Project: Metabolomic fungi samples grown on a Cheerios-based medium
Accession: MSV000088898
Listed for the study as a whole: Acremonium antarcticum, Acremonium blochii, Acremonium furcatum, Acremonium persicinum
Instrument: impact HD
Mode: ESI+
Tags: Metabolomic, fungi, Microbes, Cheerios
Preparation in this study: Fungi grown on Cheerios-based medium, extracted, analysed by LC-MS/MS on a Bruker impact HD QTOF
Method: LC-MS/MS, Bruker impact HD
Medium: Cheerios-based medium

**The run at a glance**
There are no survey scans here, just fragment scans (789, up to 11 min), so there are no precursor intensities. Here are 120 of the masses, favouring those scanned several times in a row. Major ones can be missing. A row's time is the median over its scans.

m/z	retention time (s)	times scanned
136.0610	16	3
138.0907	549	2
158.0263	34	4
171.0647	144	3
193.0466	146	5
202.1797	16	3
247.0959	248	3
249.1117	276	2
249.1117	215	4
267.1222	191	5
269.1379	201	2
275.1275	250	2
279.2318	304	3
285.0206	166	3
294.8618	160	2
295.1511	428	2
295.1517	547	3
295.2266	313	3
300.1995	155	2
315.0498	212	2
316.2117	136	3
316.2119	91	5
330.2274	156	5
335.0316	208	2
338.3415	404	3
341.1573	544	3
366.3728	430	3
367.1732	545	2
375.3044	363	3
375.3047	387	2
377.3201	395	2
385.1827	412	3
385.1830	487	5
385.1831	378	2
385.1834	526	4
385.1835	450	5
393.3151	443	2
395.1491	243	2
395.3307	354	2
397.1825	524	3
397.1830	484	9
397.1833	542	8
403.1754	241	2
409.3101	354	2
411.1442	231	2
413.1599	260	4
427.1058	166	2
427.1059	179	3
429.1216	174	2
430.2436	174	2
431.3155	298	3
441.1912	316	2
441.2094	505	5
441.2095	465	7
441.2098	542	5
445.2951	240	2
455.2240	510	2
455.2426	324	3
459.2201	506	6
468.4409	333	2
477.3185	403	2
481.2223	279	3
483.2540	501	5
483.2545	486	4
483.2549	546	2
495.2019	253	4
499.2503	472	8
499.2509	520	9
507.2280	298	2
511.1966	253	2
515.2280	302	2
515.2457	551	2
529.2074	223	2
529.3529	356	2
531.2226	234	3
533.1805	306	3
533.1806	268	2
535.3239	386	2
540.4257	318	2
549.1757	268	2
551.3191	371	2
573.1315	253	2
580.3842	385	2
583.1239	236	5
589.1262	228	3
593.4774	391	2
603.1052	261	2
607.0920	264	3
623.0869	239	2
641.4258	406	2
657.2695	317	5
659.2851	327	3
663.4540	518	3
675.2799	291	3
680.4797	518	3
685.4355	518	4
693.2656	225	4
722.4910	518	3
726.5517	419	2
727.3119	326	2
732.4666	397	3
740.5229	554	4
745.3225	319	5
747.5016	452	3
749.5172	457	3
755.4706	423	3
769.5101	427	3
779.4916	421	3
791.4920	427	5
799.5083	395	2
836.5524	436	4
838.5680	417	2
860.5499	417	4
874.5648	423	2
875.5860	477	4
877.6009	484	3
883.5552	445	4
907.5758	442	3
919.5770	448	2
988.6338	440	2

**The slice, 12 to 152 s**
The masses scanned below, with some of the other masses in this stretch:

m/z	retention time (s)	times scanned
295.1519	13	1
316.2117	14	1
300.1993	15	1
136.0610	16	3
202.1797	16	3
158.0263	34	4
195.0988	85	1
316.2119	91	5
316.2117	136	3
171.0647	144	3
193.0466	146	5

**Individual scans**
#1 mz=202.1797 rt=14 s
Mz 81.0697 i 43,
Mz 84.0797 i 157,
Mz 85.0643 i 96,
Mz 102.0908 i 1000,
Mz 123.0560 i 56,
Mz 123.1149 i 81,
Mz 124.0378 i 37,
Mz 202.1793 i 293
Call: C11H23NO2, seen as [M+H]+. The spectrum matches 4-Hydroxy-1-(2-hydroxyethyl)-2,2,6,6-tetramethylpiperidine, CC1(C)CC(O)CC(C)(C)N1CCO (MSI level 2).
Fragment ions:
81.0697 C6H9+
84.0797 C5H10N+ tetrahydropyridinium (piperidine type)
85.0643 C5H9O+
102.0908 C5H12NO+
202.1793 C11H24NO2+ precursor

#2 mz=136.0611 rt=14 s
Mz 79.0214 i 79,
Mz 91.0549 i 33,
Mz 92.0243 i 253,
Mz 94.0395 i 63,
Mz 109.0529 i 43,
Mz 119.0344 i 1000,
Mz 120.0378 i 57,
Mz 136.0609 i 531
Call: Ion formula C5H6N5+; adduct and structure open. (p = 1.00).
Fragment ions:
92.0243 C4H2N3+ loss of CH4N2
94.0395 C4H4N3+ loss of CH2N2
119.0344 C5H3N4+ loss of NH3
136.0609 C5H6N5+ precursor

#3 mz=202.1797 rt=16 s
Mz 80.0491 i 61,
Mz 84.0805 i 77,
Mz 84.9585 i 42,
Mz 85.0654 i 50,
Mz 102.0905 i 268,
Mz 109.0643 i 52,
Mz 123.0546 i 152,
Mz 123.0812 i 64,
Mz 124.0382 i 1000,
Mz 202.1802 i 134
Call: Tentative composition C11H24NO2+. Some main peaks are unassigned, so the spectrum may be mixed.

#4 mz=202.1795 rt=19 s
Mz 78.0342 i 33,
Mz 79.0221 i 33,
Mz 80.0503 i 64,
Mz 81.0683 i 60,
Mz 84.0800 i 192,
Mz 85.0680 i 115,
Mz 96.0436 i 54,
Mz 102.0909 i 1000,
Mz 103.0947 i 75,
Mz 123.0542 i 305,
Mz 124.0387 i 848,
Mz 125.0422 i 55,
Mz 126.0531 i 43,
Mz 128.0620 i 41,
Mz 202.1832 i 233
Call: [M+H]+ of C11H23NO2; best candidate, uncertain: 4-Hydroxy-1-(2-hydroxyethyl)-2,2,6,6-tetramethylpiperidine, CC1(C)CC(O)CC(C)(C)N1CCO.

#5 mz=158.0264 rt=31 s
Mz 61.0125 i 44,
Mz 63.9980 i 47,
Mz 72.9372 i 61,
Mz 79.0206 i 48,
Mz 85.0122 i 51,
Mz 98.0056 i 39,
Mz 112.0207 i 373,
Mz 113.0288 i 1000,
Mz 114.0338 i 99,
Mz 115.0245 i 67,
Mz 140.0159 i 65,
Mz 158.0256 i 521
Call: Likely Cc1ncsc1CC(=O)O (C6H7NO2S, [M+H]+). (p = 0.74).
Fragment ions:
112.0207 C5H6NS+ loss of CH2O2
140.0159 C6H6NOS+ loss of H2O
158.0256 C6H8NO2S+ precursor
Structure candidates for C6H7NO2S [M+H]+, most likely first:
Cc1ncsc1CC(=O)O (74%)
other (26%)

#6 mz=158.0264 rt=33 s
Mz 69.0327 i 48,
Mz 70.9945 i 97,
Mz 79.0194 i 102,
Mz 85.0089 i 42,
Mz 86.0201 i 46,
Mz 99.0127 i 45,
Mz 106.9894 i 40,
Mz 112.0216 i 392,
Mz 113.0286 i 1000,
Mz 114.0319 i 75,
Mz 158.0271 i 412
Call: Likely Cc1ncsc1CC(=O)O (C6H7NO2S, [M+H]+). (p = 0.73).
Fragment ions:
69.0327 C4H5O+ loss of C2H3NOS
70.9945 C3H3S+ loss of C3H5NO2
112.0216 C5H6NS+ loss of CH2O2
158.0271 C6H8NO2S+ precursor
Structure candidates for C6H7NO2S [M+H]+, most likely first:
Cc1ncsc1CC(=O)O (73%)
other (27%)

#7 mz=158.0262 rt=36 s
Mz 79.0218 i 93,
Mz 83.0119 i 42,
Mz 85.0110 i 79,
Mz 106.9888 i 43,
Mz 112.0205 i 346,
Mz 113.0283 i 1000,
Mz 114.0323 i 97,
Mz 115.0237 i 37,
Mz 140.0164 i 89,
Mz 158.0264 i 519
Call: Likely Cc1ncsc1CC(=O)O (C6H7NO2S, [M+H]+). (p = 0.74).
Fragment ions:
83.0119 C4H3O2+ loss of C2H5NS
85.0110 C4H5S+ loss of C2H3NO2
112.0205 C5H6NS+ loss of CH2O2
140.0164 C6H6NOS+ loss of H2O
158.0264 C6H8NO2S+ precursor
Structure candidates for C6H7NO2S [M+H]+, most likely first:
Cc1ncsc1CC(=O)O (74%)
other (26%)

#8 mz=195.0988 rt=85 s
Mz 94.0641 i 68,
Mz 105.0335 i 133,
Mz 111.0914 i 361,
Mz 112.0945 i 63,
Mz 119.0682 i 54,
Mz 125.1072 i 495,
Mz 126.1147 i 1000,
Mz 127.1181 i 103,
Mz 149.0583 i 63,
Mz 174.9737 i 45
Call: Fragments with one fitting formula: 125.1072 C7H13N2+. Formula: undetermined. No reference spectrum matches.

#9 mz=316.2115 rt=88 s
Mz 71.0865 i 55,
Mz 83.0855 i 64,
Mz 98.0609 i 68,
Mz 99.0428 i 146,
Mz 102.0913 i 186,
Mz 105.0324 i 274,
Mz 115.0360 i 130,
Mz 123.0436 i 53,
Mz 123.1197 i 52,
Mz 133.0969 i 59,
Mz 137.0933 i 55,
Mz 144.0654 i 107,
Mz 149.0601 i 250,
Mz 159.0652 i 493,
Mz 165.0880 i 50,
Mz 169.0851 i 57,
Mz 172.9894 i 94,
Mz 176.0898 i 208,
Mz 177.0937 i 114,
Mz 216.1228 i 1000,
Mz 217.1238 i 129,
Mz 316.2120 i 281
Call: Likely COC(=O)CCC(=O)OCCN1C(C)(C)CC(O)CC1(C)C (C16H29NO5, [M+H]+). (p = 0.70).
Fragment ions:
83.0855 C6H11+
99.0428 C5H7O2+
102.0913 C5H12NO+
105.0324 C7H5O+
144.0654 C6H10NO3+
159.0652 C7H11O4+ from *CCOC(=O)CCC(=O)OC
169.0851 C9H13O3+
216.1228 C10H18NO4+
316.2120 C16H30NO5+ precursor
Structure candidates for C16H29NO5 [M+H]+, most likely first:
COC(=O)CCC(=O)OCCN1C(C)(C)CC(O)CC1(C)C (70%)
C=C(CC(=O)OC)OOCCN1C(C)(C)CC(O)CC1(C)C (3%)
other (27%)

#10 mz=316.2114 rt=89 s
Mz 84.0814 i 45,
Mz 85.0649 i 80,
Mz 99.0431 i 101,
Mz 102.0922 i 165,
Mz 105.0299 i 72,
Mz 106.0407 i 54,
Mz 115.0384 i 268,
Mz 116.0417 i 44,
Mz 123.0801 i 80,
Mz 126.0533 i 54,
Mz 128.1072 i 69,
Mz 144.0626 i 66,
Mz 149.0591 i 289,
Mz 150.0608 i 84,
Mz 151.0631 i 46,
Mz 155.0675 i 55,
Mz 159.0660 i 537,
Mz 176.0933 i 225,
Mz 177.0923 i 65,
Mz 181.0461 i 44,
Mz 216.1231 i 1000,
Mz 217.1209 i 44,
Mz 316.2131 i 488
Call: [M+H]+ of C16H29NO5; best candidate, uncertain: COC(=O)CCC(=O)OCCN1C(C)(C)CC(O)CC1(C)C. This scan alone may not settle the call. (p = 0.67).
Fragment ions:
85.0649 C5H9O+
99.0431 C5H7O2+
115.0384 C5H7O3+
128.1072 C7H14NO+
149.0591 C9H9O2+
216.1231 C10H18NO4+
217.1209 C14H17O2+
316.2131 C16H30NO5+ precursor
Structure candidates for C16H29NO5 [M+H]+, most likely first:
COC(=O)CCC(=O)OCCN1C(C)(C)CC(O)CC1(C)C (67%)
C=C(CC(=O)OC)OOCCN1C(C)(C)CC(O)CC1(C)C (3%)
other (30%)

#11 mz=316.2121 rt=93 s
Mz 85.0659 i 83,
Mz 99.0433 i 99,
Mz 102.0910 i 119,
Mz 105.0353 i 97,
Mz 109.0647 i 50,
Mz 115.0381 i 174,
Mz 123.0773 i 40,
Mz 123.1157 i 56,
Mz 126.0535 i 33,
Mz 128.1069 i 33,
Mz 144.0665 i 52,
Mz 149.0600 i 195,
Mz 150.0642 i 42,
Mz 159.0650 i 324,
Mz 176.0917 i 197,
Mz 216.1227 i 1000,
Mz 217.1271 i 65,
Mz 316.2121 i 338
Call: [M+H]+ of C16H29NO5; best candidate, uncertain: COC(=O)CCC(=O)OCCN1C(C)(C)CC(O)CC1(C)C. (p = 0.53).
Fragment ions:
99.0433 C5H7O2+
102.0910 C5H12NO+
109.0647 C7H9O+
115.0381 C5H7O3+
123.1157 C9H15+
149.0600 C9H9O2+
159.0650 C7H11O4+
176.0917 C7H14NO4+
216.1227 C10H18NO4+
316.2121 C16H30NO5+ precursor
Structure candidates for C16H29NO5 [M+H]+, most likely first:
COC(=O)CCC(=O)OCCN1C(C)(C)CC(O)CC1(C)C (53%)
C=C(CC(=O)OC)OOCCN1C(C)(C)CC(O)CC1(C)C (6%)
COC(=O)CCC(=O)OCCN1C(C)(C)CCC(O)C1(C)C (3%)
other (38%)

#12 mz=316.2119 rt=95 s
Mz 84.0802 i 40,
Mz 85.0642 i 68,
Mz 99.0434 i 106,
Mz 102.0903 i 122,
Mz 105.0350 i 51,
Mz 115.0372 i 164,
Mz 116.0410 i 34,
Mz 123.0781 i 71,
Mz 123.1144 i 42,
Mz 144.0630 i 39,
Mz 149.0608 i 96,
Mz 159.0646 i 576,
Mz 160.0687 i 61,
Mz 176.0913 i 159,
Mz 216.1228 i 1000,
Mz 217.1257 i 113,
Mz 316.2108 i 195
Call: [M+H]+ of C16H29NO5; best candidate, uncertain: COC(=O)CCC(=O)OCCN1C(C)(C)CC(O)CC1(C)C. (p = 0.53).
Fragment ions:
85.0642 C5H9O+
99.0434 C5H7O2+
102.0903 C5H12NO+
159.0646 C7H11O4+
176.0913 C7H14NO4+
216.1228 C10H18NO4+
316.2108 C16H30NO5+ precursor
Structure candidates for C16H29NO5 [M+H]+, most likely first:
COC(=O)CCC(=O)OCCN1C(C)(C)CC(O)CC1(C)C (53%)
C=C(CC(=O)OC)OOCCN1C(C)(C)CC(O)CC1(C)C (6%)
COC(=O)CCC(=O)OCCN1C(C)(C)CCC(O)C1(C)C (3%)
other (38%)

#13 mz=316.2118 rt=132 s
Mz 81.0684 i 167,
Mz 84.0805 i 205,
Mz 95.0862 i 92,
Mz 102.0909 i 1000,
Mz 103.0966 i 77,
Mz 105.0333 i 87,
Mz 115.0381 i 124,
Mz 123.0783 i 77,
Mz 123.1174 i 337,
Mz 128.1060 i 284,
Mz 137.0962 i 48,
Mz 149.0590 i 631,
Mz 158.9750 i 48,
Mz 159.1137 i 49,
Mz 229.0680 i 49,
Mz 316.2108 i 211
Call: Likely formula C16H29NO5 ([M+H]+, ion C16H30NO5+). (p = 0.88).
Fragment ions:
84.0805 C5H10N+
102.0909 C5H12NO+
105.0333 C7H5O+
115.0381 C5H7O3+
128.1060 C7H14NO+
137.0962 C9H13O+
149.0590 C9H9O2+
316.2108 C16H30NO5+ precursor
Structure candidates for C16H29NO5 [M+H]+, most likely first:
COC(=O)CCC(=O)OCCN1C(C)(C)CC(O)CC1(C)C (21%)
COC(=O)CCC(=O)OC1CC(C)(C)N(CCO)C(C)(C)C1 (in silico) (6%)
other (73%)

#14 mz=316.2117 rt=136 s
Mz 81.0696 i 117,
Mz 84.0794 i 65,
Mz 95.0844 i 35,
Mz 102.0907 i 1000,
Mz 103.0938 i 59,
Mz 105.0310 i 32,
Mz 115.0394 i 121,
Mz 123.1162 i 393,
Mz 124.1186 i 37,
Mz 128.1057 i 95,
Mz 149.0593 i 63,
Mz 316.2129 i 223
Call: Likely formula C16H29NO5 ([M+H]+, ion C16H30NO5+). (p = 0.91). Class: Fatty Acyls.
Fragment ions:
81.0696 C6H9+
84.0794 C5H10N+
102.0907 C5H12NO+
115.0394 C5H7O3+
123.1162 C9H15+
128.1057 C7H14NO+
149.0593 C9H9O2+
316.2129 C16H30NO5+ precursor
Structure candidates for C16H29NO5 [M+H]+, most likely first:
COC(=O)CCC(=O)OCCN1C(C)(C)CC(O)CC1(C)C (11%)
CC1(C)CC(OC(=O)CCCC(=O)O)CC(C)(C)N1CCO (in silico) (3%)
COC(=O)CCC(=O)OC1CC(C)(C)N(CCO)C(C)(C)C1 (in silico) (3%)
other (83%)

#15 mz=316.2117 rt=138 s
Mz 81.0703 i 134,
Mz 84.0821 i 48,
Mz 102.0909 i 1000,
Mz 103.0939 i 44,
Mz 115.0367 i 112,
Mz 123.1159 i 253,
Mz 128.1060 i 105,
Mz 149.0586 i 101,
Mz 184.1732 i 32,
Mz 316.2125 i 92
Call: Likely formula C16H29NO5 ([M+H]+, ion C16H30NO5+). (p = 0.90).
Fragment ions:
81.0703 C6H9+
102.0909 C5H12NO+
123.1159 C9H15+
128.1060 C7H14NO+
149.0586 C9H9O2+
316.2125 C16H30NO5+ precursor
Structure candidates for C16H29NO5 [M+H]+, most likely first:
COC(=O)CCC(=O)OCCN1C(C)(C)CC(O)CC1(C)C (11%)
CC1(C)CC(OC(=O)CCCC(=O)O)CC(C)(C)N1CCO (in silico) (3%)
COC(=O)CCC(=O)OC1CC(C)(C)N(CCO)C(C)(C)C1 (in silico) (3%)
other (83%)

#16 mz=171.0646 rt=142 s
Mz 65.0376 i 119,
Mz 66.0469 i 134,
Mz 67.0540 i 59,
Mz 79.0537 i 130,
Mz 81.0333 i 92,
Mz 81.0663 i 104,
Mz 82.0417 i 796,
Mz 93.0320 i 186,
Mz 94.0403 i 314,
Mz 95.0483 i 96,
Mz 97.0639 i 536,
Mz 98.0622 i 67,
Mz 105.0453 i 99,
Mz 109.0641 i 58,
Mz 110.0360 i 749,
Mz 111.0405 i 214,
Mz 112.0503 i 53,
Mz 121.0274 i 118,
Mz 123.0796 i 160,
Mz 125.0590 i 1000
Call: Likely formula C8H10O4 ([M+H]+, ion C8H11O4+). (p = 0.99).
Fragment ions:
65.0376 C5H5+
67.0540 C5H7+
79.0537 C6H7+ loss of C2H4O4
81.0333 C5H5O+ loss of C3H6O3
94.0403 C6H6O+•
95.0483 C6H7O+ loss of C2H4O3
97.0639 C6H9O+ loss of C2H2O3
109.0641 C7H9O+ loss of CH2O3
110.0360 C6H6O2+•
121.0274 C7H5O2+
125.0590 C7H9O2+ loss of CH2O2
Structure candidates for C8H10O4 [M+H]+, most likely first:
Penicillic acid, C=C(C)C(=O)C(=CC(=O)O)OC (47%)
5-hydroxy-4-methoxy-5-prop-1-en-2-ylfuran-2-one, C=C(C)C1(O)OC(=O)C=C1OC (8%)
Aspersclerotiorone G, C=C(OC)C1(O)OC(=O)C=C1C (6%)
3-methoxy-6,6-dimethylpyran-2,5-dione, COC1=CC(=O)C(C)(C)OC1=O (5%)
other (34%)

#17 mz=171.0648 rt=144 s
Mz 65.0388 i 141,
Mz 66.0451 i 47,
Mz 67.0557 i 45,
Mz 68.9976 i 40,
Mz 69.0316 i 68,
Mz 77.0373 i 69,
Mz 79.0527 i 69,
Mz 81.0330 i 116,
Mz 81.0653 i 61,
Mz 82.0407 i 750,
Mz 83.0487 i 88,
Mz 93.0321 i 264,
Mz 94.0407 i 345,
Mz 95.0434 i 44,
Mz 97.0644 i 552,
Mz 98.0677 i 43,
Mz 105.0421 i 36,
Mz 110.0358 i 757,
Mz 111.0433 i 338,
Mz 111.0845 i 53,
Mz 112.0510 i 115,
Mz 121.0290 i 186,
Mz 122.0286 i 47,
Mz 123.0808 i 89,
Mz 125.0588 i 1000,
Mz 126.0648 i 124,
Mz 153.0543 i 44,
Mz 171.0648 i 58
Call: Likely formula C8H10O4 ([M+H]+, ion C8H11O4+). (p = 0.99).
Fragment ions:
65.0388 C5H5+
68.9976 C3HO2+
77.0373 C6H5+ loss of C2H6O4
81.0330 C5H5O+ loss of C3H6O3
83.0487 C5H7O+ loss of C3H4O3
93.0321 C6H5O+ loss of C2H6O3
94.0407 C6H6O+•
97.0644 C6H9O+ loss of C2H2O3
110.0358 C6H6O2+•
111.0433 C6H7O2+ loss of C2H4O2
125.0588 C7H9O2+ loss of CH2O2
153.0543 C8H9O3+ loss of H2O
171.0648 C8H11O4+ precursor
Structure candidates for C8H10O4 [M+H]+, most likely first:
Penicillic acid, C=C(C)C(=O)C(=CC(=O)O)OC (47%)
5-hydroxy-4-methoxy-5-prop-1-en-2-ylfuran-2-one, C=C(C)C1(O)OC(=O)C=C1OC (8%)
Aspersclerotiorone G, C=C(OC)C1(O)OC(=O)C=C1C (6%)
3-methoxy-6,6-dimethylpyran-2,5-dione, COC1=CC(=O)C(C)(C)OC1=O (5%)
other (34%)

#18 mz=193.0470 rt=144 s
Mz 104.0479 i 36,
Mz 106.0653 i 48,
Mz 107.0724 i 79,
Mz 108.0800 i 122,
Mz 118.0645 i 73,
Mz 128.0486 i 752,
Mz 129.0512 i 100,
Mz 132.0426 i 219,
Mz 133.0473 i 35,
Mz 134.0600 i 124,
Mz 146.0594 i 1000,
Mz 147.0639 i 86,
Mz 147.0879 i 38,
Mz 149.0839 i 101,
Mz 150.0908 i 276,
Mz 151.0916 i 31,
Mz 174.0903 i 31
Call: Elutes with scan 16, and the two masses fit one molecule, C8H10O4, as [M+H]+ there and [M+Na]+ here. The ion is then C8H10NaO4+.

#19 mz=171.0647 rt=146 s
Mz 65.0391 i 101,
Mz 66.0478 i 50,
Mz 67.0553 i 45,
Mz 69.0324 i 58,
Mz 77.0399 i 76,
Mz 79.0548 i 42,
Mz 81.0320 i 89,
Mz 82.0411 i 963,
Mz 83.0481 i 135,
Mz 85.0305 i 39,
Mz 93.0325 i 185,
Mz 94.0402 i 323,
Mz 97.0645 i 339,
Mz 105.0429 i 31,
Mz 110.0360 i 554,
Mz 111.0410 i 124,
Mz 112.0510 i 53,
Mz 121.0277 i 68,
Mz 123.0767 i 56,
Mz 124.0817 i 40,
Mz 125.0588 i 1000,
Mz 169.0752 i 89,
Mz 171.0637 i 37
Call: Likely formula C8H10O4 ([M+H]+, ion C8H11O4+). (p = 0.99).
Fragment ions:
65.0391 C5H5+
69.0324 C4H5O+
79.0548 C6H7+ loss of C2H4O4
83.0481 C5H7O+ loss of C3H4O3
93.0325 C6H5O+ loss of C2H6O3
94.0402 C6H6O+•
97.0645 C6H9O+ loss of C2H2O3
110.0360 C6H6O2+•
121.0277 C7H5O2+
125.0588 C7H9O2+ loss of CH2O2
171.0637 C8H11O4+ precursor
Structure candidates for C8H10O4 [M+H]+, most likely first:
Penicillic acid, C=C(C)C(=O)C(=CC(=O)O)OC (47%)
5-hydroxy-4-methoxy-5-prop-1-en-2-ylfuran-2-one, C=C(C)C1(O)OC(=O)C=C1OC (8%)
Aspersclerotiorone G, C=C(OC)C1(O)OC(=O)C=C1C (6%)
3-methoxy-6,6-dimethylpyran-2,5-dione, COC1=CC(=O)C(C)(C)OC1=O (5%)
other (34%)

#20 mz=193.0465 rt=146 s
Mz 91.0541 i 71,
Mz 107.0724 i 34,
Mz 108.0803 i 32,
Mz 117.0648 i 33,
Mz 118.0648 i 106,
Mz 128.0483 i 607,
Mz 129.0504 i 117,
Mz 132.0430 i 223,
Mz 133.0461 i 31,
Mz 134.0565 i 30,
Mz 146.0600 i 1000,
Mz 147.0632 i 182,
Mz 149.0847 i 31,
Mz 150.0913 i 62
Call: Comes out with scan 16, and together they fit one molecule, C8H10O4, as [M+H]+ there and [M+Na]+ here. The ion is then C8H10NaO4+.

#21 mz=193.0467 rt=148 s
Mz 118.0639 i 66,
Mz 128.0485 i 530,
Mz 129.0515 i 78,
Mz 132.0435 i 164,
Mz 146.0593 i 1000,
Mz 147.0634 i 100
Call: Comes out with scan 16, and together they fit one molecule, C8H10O4, as [M+H]+ there and [M+Na]+ here. That would make the ion C8H10NaO4+.

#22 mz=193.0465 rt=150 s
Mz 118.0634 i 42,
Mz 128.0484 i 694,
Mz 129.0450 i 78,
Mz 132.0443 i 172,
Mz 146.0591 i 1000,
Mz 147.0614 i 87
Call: Elutes with scan 16, and the two masses fit one molecule, C8H10O4, as [M+H]+ there and [M+Na]+ here. That would make the ion C8H10NaO4+.

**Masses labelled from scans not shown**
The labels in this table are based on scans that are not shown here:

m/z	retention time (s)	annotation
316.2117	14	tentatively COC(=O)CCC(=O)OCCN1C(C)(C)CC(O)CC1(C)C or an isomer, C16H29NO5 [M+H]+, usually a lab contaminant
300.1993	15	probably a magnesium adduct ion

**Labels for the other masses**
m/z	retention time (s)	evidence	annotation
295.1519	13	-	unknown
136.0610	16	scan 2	C5H6N5+
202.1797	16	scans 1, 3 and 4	putatively 4-Hydroxy-1-(2-hydroxyethyl)-2,2,6,6-tetramethylpiperidine, C11H23NO2 [M+H]+, usually a lab contaminant
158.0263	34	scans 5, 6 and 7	likely Cc1ncsc1CC(=O)O, C6H7NO2S [M+H]+
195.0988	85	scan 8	unknown
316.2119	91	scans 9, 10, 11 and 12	likely COC(=O)CCC(=O)OCCN1C(C)(C)CC(O)CC1(C)C, C16H29NO5 [M+H]+, usually a lab contaminant
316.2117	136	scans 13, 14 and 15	probably C16H29NO5 [M+H]+
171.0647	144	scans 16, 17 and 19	probably C8H10O4 [M+H]+
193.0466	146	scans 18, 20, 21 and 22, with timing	probably [M+Na]+ of the molecule that gives 171.0647 (C8H10O4)

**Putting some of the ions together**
- At 144 s, 2 masses probably come from one molecule, C8H10O4: 171.0647 [M+H]+ and 193.0466 [M+Na]+.